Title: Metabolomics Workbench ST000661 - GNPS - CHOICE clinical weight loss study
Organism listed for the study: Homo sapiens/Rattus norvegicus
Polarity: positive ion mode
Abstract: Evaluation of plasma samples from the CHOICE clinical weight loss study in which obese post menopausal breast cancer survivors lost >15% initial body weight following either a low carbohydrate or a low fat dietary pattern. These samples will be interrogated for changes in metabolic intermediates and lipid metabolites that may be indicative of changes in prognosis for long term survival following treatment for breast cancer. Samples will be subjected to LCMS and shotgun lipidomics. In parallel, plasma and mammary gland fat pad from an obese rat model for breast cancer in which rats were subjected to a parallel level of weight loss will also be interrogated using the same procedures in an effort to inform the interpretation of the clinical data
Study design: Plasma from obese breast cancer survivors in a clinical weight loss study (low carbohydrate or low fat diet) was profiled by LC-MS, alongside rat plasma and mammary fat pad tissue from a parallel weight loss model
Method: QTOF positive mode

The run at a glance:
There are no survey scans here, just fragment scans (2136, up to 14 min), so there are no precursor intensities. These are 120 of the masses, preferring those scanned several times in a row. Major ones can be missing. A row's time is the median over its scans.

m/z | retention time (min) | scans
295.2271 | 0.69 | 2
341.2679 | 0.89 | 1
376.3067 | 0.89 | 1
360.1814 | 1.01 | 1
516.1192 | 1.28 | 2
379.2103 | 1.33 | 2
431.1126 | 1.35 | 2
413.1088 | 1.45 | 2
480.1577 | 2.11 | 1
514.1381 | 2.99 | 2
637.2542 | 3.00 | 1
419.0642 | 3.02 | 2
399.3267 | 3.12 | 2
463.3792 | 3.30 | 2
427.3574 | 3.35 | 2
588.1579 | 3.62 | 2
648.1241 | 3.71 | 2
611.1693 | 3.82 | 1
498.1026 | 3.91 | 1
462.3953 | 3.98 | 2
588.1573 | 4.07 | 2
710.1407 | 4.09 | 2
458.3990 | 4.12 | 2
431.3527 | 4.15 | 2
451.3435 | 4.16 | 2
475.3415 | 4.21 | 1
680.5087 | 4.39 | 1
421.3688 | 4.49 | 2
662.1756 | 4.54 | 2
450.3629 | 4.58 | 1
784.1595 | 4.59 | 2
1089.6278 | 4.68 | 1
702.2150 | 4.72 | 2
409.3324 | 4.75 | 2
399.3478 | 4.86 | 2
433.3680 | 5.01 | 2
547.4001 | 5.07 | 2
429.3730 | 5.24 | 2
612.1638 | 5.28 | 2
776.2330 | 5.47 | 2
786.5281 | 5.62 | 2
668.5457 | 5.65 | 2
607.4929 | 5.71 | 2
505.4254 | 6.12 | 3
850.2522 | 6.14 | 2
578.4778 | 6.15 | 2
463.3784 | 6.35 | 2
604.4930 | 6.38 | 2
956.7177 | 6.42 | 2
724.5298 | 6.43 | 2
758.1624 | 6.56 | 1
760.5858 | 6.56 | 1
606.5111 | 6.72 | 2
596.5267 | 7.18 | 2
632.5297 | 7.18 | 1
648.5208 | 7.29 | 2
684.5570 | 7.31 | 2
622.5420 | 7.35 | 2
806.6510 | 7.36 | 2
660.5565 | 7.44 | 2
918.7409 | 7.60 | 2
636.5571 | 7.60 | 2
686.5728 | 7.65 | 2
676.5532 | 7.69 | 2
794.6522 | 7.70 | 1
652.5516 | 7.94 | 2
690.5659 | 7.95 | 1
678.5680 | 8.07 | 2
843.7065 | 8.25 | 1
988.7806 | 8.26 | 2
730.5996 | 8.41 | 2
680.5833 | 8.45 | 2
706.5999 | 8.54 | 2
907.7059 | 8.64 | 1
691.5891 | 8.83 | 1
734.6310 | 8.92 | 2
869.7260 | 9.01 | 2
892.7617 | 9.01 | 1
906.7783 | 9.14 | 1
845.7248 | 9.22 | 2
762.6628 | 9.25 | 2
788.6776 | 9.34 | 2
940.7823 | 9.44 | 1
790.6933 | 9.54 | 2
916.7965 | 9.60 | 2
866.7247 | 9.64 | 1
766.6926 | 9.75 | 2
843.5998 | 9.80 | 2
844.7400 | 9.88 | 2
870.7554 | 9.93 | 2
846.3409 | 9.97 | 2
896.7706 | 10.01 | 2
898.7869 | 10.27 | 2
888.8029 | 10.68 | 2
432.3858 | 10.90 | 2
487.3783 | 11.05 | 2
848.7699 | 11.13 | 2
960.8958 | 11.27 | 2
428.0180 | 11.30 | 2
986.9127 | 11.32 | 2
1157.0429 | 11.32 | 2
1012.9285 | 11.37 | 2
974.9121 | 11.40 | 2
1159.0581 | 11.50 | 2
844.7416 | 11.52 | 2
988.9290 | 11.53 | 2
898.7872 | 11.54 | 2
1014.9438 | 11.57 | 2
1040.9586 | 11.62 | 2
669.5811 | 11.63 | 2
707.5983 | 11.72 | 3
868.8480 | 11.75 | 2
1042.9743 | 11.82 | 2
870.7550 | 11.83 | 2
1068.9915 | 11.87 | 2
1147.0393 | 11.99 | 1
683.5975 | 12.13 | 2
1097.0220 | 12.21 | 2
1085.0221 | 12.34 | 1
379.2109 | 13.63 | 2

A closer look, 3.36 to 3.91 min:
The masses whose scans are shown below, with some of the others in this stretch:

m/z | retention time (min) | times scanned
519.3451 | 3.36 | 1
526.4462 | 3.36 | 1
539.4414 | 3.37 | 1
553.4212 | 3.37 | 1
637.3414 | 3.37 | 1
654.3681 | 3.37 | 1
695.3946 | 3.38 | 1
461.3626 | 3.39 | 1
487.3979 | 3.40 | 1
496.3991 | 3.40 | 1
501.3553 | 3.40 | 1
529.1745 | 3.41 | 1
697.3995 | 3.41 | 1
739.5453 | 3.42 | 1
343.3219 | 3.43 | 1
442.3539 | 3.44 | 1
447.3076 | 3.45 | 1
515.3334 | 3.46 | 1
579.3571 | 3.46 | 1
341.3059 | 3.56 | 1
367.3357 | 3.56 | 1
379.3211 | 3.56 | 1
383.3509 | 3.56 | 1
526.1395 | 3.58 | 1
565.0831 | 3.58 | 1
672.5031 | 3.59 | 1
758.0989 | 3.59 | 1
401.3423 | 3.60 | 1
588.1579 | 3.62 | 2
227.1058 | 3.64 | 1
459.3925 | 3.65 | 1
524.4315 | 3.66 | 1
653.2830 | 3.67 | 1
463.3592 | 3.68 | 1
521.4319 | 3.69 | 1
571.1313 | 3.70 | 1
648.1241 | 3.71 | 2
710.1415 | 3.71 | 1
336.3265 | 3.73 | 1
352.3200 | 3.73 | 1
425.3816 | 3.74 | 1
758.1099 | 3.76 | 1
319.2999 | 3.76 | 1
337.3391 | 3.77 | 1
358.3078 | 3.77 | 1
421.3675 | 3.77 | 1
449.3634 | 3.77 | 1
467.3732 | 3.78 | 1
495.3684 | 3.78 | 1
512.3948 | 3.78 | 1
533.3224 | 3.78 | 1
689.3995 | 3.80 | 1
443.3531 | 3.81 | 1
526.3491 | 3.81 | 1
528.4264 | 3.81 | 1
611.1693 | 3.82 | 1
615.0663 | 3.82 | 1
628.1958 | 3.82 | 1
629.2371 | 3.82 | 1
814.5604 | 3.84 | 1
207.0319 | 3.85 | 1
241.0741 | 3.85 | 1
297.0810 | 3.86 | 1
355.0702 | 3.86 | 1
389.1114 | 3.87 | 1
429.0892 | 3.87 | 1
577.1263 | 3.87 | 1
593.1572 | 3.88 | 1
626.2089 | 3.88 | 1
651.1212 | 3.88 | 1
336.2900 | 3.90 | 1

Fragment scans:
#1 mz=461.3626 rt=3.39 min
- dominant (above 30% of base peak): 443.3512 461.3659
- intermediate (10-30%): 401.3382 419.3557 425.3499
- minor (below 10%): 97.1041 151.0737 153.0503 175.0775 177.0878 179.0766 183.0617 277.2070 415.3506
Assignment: Ion formula probably C29H49O4+.

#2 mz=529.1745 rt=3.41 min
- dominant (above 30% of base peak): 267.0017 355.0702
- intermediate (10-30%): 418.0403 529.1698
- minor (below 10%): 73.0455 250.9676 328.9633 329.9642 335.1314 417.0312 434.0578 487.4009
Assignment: Reads as siloxane background ion. Estimated probability 0.95.

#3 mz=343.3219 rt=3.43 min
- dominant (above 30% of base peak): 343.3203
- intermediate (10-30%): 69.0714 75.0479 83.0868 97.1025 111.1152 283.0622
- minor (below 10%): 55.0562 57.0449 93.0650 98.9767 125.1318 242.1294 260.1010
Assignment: Ion formula probably C21H43O3+. This scan alone may not settle the call.

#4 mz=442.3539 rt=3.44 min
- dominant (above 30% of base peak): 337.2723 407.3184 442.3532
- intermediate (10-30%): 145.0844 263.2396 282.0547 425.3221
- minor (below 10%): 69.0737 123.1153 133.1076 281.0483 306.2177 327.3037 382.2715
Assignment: Losses from the precursor: H2O + NH3 to 407.3184. Ranked ion formulas (unconfirmed): C25H48NO5+ 0.67. If C25H48NO5+: fragments: 407.3184 C25H43O4+, 337.2723 C21H37O3+. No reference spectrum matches.

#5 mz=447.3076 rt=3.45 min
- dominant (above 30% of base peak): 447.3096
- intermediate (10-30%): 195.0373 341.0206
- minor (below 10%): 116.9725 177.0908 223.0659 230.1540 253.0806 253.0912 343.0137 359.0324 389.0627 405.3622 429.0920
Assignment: Ion formula probably C25H44NaO5+. Another ion of the same compound would help confirm this.

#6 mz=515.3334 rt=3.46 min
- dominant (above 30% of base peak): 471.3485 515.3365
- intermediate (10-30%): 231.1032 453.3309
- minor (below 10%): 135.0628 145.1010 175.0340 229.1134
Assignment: Ion formula probably C29H48NaO6+. This scan alone may not settle the call.

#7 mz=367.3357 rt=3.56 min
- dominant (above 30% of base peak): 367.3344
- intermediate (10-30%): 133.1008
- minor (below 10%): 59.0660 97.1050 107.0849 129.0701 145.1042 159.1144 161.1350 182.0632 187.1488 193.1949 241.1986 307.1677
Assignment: Ion formula probably C27H43+.

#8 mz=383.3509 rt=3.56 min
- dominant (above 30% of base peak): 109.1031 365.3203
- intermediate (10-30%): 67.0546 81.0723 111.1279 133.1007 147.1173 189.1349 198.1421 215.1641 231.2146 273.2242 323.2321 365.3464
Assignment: Ion formula probably C24H47O3+. This scan alone may not settle the call.

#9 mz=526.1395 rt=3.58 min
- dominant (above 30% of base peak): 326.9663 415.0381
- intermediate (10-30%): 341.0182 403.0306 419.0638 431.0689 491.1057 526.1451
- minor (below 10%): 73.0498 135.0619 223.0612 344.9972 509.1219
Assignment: Reads as siloxane background ion. Estimated probability 0.95.

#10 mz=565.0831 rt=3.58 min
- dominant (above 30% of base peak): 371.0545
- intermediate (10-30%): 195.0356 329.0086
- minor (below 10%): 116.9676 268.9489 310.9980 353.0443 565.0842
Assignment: Ranked ion formulas (unconfirmed): C27H22N2O8PS+ 0.13. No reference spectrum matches.

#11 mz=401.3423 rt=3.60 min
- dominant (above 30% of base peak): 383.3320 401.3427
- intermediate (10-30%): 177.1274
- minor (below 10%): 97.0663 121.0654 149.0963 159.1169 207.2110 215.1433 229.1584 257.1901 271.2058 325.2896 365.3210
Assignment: Tentatively 7-alpha-hydroxy-4-cholesten-3-one, CC(C)CCCC(C)C1CCC2C3C(O)CC4=CC(=O)CCC4(C)C3CCC12C (C27H44O2, [M+H]+). Estimated probability 0.52. Class: Steroids and steroid derivatives.
Possible structures for C27H44O2 [M+H]+ (probability): 7-alpha-hydroxy-4-cholesten-3-one, CC(C)CCCC(C)C1CCC2C3C(O)CC4=CC(=O)CCC4(C)C3CCC12C 52% | CC(C)CCCC(C)C1CC(O)C2C3CC=C4CC(=O)CCC4(C)C3CCC12C 7% | CC(C)CCCC(C)C1CCC2C3CCC4=CC(=O)CCC4(C)C3C(O)CC12C 5% | CC(C)CCCC(C)C1CCC2C3CC(O)C4=CC(=O)CCC4(C)C3CCC12C 5% | alfacalcidol, C=C1C(=CC=C2CCCC3(C)C2CCC3C(C)CCCC(C)C)CC(O)CC1O 4% | not listed 27%
Fragment ions: 121.0654 C8H9O+ | 149.0963 C10H13O+ | 159.1169 C12H15+ | 177.1274 C12H17O+ | 207.2110 C15H27+ | 215.1433 C15H19O+ | 229.1584 C16H21O+ | 257.1901 C18H25O+ | 271.2058 C19H27O+ | 325.2896 C24H37+ (loss of C3H8O2) | 365.3210 C27H41+ (loss of 2 H2O) | 383.3320 C27H43O+ (loss of H2O) | 401.3427 C27H45O2+ precursor

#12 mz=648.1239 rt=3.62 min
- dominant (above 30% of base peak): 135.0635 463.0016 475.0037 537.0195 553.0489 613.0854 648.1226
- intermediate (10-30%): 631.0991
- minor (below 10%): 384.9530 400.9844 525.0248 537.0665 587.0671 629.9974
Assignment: Losses from the precursor: NH3 to 631.0991, H2O + NH3 to 613.0854. No formula scored well. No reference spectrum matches.

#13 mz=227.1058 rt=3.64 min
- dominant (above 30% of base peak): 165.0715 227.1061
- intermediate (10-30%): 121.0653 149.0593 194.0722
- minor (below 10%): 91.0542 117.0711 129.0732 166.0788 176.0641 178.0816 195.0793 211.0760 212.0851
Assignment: Ion formula probably C15H15O2+. The call may need more than this one scan.

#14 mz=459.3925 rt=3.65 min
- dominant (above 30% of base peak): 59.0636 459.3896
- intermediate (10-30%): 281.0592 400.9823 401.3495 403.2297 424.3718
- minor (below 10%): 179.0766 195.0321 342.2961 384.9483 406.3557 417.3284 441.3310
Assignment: No formula scored well. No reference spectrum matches.

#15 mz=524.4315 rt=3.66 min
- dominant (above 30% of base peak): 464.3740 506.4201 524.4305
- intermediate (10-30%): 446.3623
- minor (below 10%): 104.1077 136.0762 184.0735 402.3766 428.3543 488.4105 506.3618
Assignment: Ion formula probably C31H58NO5+. Estimated probability 0.73.
Fragment ions: 136.0762 C8H10NO+ | 428.3543 C28H46NO2+ | 446.3623 C28H48NO3+ | 464.3740 C28H50NO4+ (loss of C3H8O) | 488.4105 C31H54NO3+ (loss of 2 H2O) | 506.4201 C31H56NO4+ (loss of H2O) | 524.4305 C31H58NO5+ precursor

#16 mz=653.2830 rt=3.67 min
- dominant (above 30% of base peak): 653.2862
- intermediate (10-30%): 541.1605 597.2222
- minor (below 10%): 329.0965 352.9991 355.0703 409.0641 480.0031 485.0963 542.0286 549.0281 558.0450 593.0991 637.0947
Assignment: Best formula C36H39F3N2O6 as [M+H]+; not identified further.
Fragment ions: 485.0963 C24H16F3N2O6+ | 541.1605 C28H24F3N2O6+ | 597.2222 C32H32F3N2O6+ (loss of C4H8) | 653.2862 C36H40F3N2O6+ precursor

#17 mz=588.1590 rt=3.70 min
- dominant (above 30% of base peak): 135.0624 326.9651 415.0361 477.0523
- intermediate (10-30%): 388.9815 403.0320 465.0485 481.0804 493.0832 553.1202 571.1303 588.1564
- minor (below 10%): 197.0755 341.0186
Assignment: Losses from the precursor: NH3 to 571.1303, H2O + NH3 to 553.1202. No formula scored well. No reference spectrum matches.

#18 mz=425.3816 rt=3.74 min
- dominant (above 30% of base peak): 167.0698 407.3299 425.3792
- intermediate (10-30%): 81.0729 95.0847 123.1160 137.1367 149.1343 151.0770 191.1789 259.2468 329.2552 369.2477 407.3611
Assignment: No formula scored well. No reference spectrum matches.

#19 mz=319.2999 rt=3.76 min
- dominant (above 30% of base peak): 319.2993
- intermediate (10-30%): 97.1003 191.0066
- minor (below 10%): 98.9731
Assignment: Ion formula probably C22H39O+. Another ion of the same compound would help confirm this.

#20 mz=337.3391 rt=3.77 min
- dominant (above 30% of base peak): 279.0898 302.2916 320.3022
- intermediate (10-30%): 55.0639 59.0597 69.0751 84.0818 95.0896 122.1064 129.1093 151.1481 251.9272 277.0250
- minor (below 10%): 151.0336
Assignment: Small ions: 84.0818 C5H10N+, 59.0597 C2H7N2+. No formula scored well. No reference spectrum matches.

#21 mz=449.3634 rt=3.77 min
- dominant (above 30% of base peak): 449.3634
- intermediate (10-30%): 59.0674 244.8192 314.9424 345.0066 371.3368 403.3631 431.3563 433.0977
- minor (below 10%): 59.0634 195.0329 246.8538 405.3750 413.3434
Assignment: Ion formula probably C28H49O4+. This scan alone may not settle the call.

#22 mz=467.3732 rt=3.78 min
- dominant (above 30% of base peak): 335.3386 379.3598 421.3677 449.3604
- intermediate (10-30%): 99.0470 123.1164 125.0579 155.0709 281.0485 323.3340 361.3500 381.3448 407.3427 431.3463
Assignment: Losses from the precursor: CH2O2 to 421.3677. Small ions: 155.0709 C8H11O3+, 123.1164 C9H15+. No formula scored well. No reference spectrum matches.

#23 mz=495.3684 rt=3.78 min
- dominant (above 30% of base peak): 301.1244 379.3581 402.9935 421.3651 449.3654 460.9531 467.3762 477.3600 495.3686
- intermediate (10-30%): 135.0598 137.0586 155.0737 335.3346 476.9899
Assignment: Ion formula probably C29H51O6+.

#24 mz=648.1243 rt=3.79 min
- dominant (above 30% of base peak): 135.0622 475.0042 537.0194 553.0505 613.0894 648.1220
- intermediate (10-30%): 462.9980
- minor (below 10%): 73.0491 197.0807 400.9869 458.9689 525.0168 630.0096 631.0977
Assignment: Reads as siloxane background ion. This scan alone may not settle the call. Estimated probability 0.92.

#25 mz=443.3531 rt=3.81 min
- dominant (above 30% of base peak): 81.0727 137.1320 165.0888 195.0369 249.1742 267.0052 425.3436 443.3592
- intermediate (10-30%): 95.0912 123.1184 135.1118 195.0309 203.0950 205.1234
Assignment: Losses from the precursor: H2O to 425.3436. Small ions: 137.1320 C10H17+. No formula scored well. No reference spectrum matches.

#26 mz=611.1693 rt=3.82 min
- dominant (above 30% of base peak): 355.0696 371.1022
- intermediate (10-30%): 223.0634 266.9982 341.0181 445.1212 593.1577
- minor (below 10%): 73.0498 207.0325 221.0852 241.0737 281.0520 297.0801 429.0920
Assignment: Reads as siloxane background ion. Estimated probability 0.95.

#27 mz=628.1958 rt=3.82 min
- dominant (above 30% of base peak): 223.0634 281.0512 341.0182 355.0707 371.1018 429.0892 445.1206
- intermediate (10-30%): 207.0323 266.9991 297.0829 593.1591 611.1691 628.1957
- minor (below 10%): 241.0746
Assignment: Losses from the precursor: NH3 to 611.1691, H2O + NH3 to 593.1591. No formula scored well. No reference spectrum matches.

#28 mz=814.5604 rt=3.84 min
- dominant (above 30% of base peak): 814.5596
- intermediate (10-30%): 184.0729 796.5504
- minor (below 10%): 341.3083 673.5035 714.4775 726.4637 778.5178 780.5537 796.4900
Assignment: Ion formula probably C44H81NO10P+. Estimated probability 0.83. Class: Glycerophospholipids.
Fragment ions: 184.0729 C5H15NO4P+ | 796.5504 C44H79NO9P+ (loss of H2O) | 814.5596 C44H81NO10P+ precursor

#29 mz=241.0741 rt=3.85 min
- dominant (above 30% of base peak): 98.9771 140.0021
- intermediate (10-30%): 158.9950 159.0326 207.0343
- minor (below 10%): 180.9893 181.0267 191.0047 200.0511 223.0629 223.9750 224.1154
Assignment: Reads as metal adduct ion. Estimated probability 0.86.

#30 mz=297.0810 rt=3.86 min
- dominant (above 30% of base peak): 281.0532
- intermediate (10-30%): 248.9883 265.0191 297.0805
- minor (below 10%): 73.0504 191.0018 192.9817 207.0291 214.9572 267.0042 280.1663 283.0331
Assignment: Reads as siloxane background ion. Estimated probability 0.95.

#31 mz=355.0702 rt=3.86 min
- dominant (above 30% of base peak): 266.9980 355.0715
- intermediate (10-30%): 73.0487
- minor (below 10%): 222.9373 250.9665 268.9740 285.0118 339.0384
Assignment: Reads as siloxane background ion. Estimated probability 0.95.

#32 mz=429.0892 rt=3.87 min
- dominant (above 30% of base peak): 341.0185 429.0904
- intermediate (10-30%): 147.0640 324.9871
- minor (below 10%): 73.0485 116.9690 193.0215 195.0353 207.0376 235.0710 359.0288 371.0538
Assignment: Reads as siloxane background ion. Estimated probability 0.95.

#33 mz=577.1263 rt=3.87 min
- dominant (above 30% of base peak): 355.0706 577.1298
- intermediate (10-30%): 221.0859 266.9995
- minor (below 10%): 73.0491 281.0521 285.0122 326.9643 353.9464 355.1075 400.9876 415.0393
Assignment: Reads as siloxane background ion. Estimated probability 0.95.

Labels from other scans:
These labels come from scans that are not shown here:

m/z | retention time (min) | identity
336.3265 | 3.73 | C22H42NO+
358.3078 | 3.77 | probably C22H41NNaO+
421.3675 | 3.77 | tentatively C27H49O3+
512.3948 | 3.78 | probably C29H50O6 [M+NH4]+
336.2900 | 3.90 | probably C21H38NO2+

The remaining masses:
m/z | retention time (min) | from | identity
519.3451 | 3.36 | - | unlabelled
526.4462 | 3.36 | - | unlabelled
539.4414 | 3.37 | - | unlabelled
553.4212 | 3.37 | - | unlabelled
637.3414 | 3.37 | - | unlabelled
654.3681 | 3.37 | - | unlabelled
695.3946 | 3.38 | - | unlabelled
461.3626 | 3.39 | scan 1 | tentatively C29H49O4+
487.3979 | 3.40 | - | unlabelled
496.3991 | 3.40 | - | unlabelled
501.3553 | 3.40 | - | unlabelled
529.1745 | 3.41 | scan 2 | probably a siloxane background ion
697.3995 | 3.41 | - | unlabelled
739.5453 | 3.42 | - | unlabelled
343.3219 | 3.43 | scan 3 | tentatively C21H43O3+
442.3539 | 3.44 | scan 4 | unlabelled
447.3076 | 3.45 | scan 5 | tentatively C25H44NaO5+
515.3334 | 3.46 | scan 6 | tentatively C29H48NaO6+
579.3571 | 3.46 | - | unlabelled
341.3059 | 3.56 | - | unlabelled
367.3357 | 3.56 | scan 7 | tentatively C27H43+
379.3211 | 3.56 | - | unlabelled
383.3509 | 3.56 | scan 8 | tentatively C24H47O3+
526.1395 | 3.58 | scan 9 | probably a siloxane background ion
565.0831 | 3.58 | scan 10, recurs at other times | unlabelled (perhaps background, or a peak's tail)
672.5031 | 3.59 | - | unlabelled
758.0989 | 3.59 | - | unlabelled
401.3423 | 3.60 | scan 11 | tentatively 7-alpha-hydroxy-4-cholesten-3-one, C27H44O2 [M+H]+
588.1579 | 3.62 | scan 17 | unlabelled
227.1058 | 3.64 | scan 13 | tentatively C15H15O2+
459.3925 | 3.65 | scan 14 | unlabelled
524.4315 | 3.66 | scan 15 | tentatively C31H58NO5+
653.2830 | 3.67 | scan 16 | probably C36H39F3N2O6 [M+H]+
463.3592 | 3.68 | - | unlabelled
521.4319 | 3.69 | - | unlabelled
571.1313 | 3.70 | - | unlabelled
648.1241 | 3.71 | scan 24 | probably a siloxane background ion
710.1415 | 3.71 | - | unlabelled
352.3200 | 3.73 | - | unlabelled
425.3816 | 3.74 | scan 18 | unlabelled
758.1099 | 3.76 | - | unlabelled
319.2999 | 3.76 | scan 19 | tentatively C22H39O+
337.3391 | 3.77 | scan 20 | unlabelled
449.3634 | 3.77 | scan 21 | tentatively C28H49O4+
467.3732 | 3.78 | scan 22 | unlabelled
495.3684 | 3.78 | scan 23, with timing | probably [M+H]+ of the molecule that gives 512.3948 (C29H50O6)
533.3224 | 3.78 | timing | probably [M+K]+ of the molecule that gives 512.3948 (C29H50O6)
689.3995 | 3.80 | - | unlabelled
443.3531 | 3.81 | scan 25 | unlabelled
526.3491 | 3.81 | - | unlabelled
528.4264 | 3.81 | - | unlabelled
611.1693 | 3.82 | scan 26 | probably a siloxane background ion
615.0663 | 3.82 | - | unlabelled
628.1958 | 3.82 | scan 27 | unlabelled
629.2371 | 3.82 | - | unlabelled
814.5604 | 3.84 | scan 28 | tentatively C44H81NO10P+
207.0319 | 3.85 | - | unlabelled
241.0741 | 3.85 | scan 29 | probably a metal adduct ion
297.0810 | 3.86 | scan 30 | probably a siloxane background ion
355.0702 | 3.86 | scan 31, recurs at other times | probably a siloxane background ion (perhaps background, or a peak's tail)
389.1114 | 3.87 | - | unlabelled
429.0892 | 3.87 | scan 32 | probably a siloxane background ion
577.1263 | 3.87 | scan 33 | probably a siloxane background ion
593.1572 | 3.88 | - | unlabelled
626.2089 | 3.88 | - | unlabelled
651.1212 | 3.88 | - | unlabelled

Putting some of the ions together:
- At 3.78 min, 3 masses probably come from one molecule, C29H50O6: 512.3948 [M+NH4]+, 495.3684 [M+H]+ and 533.3224 [M+K]+.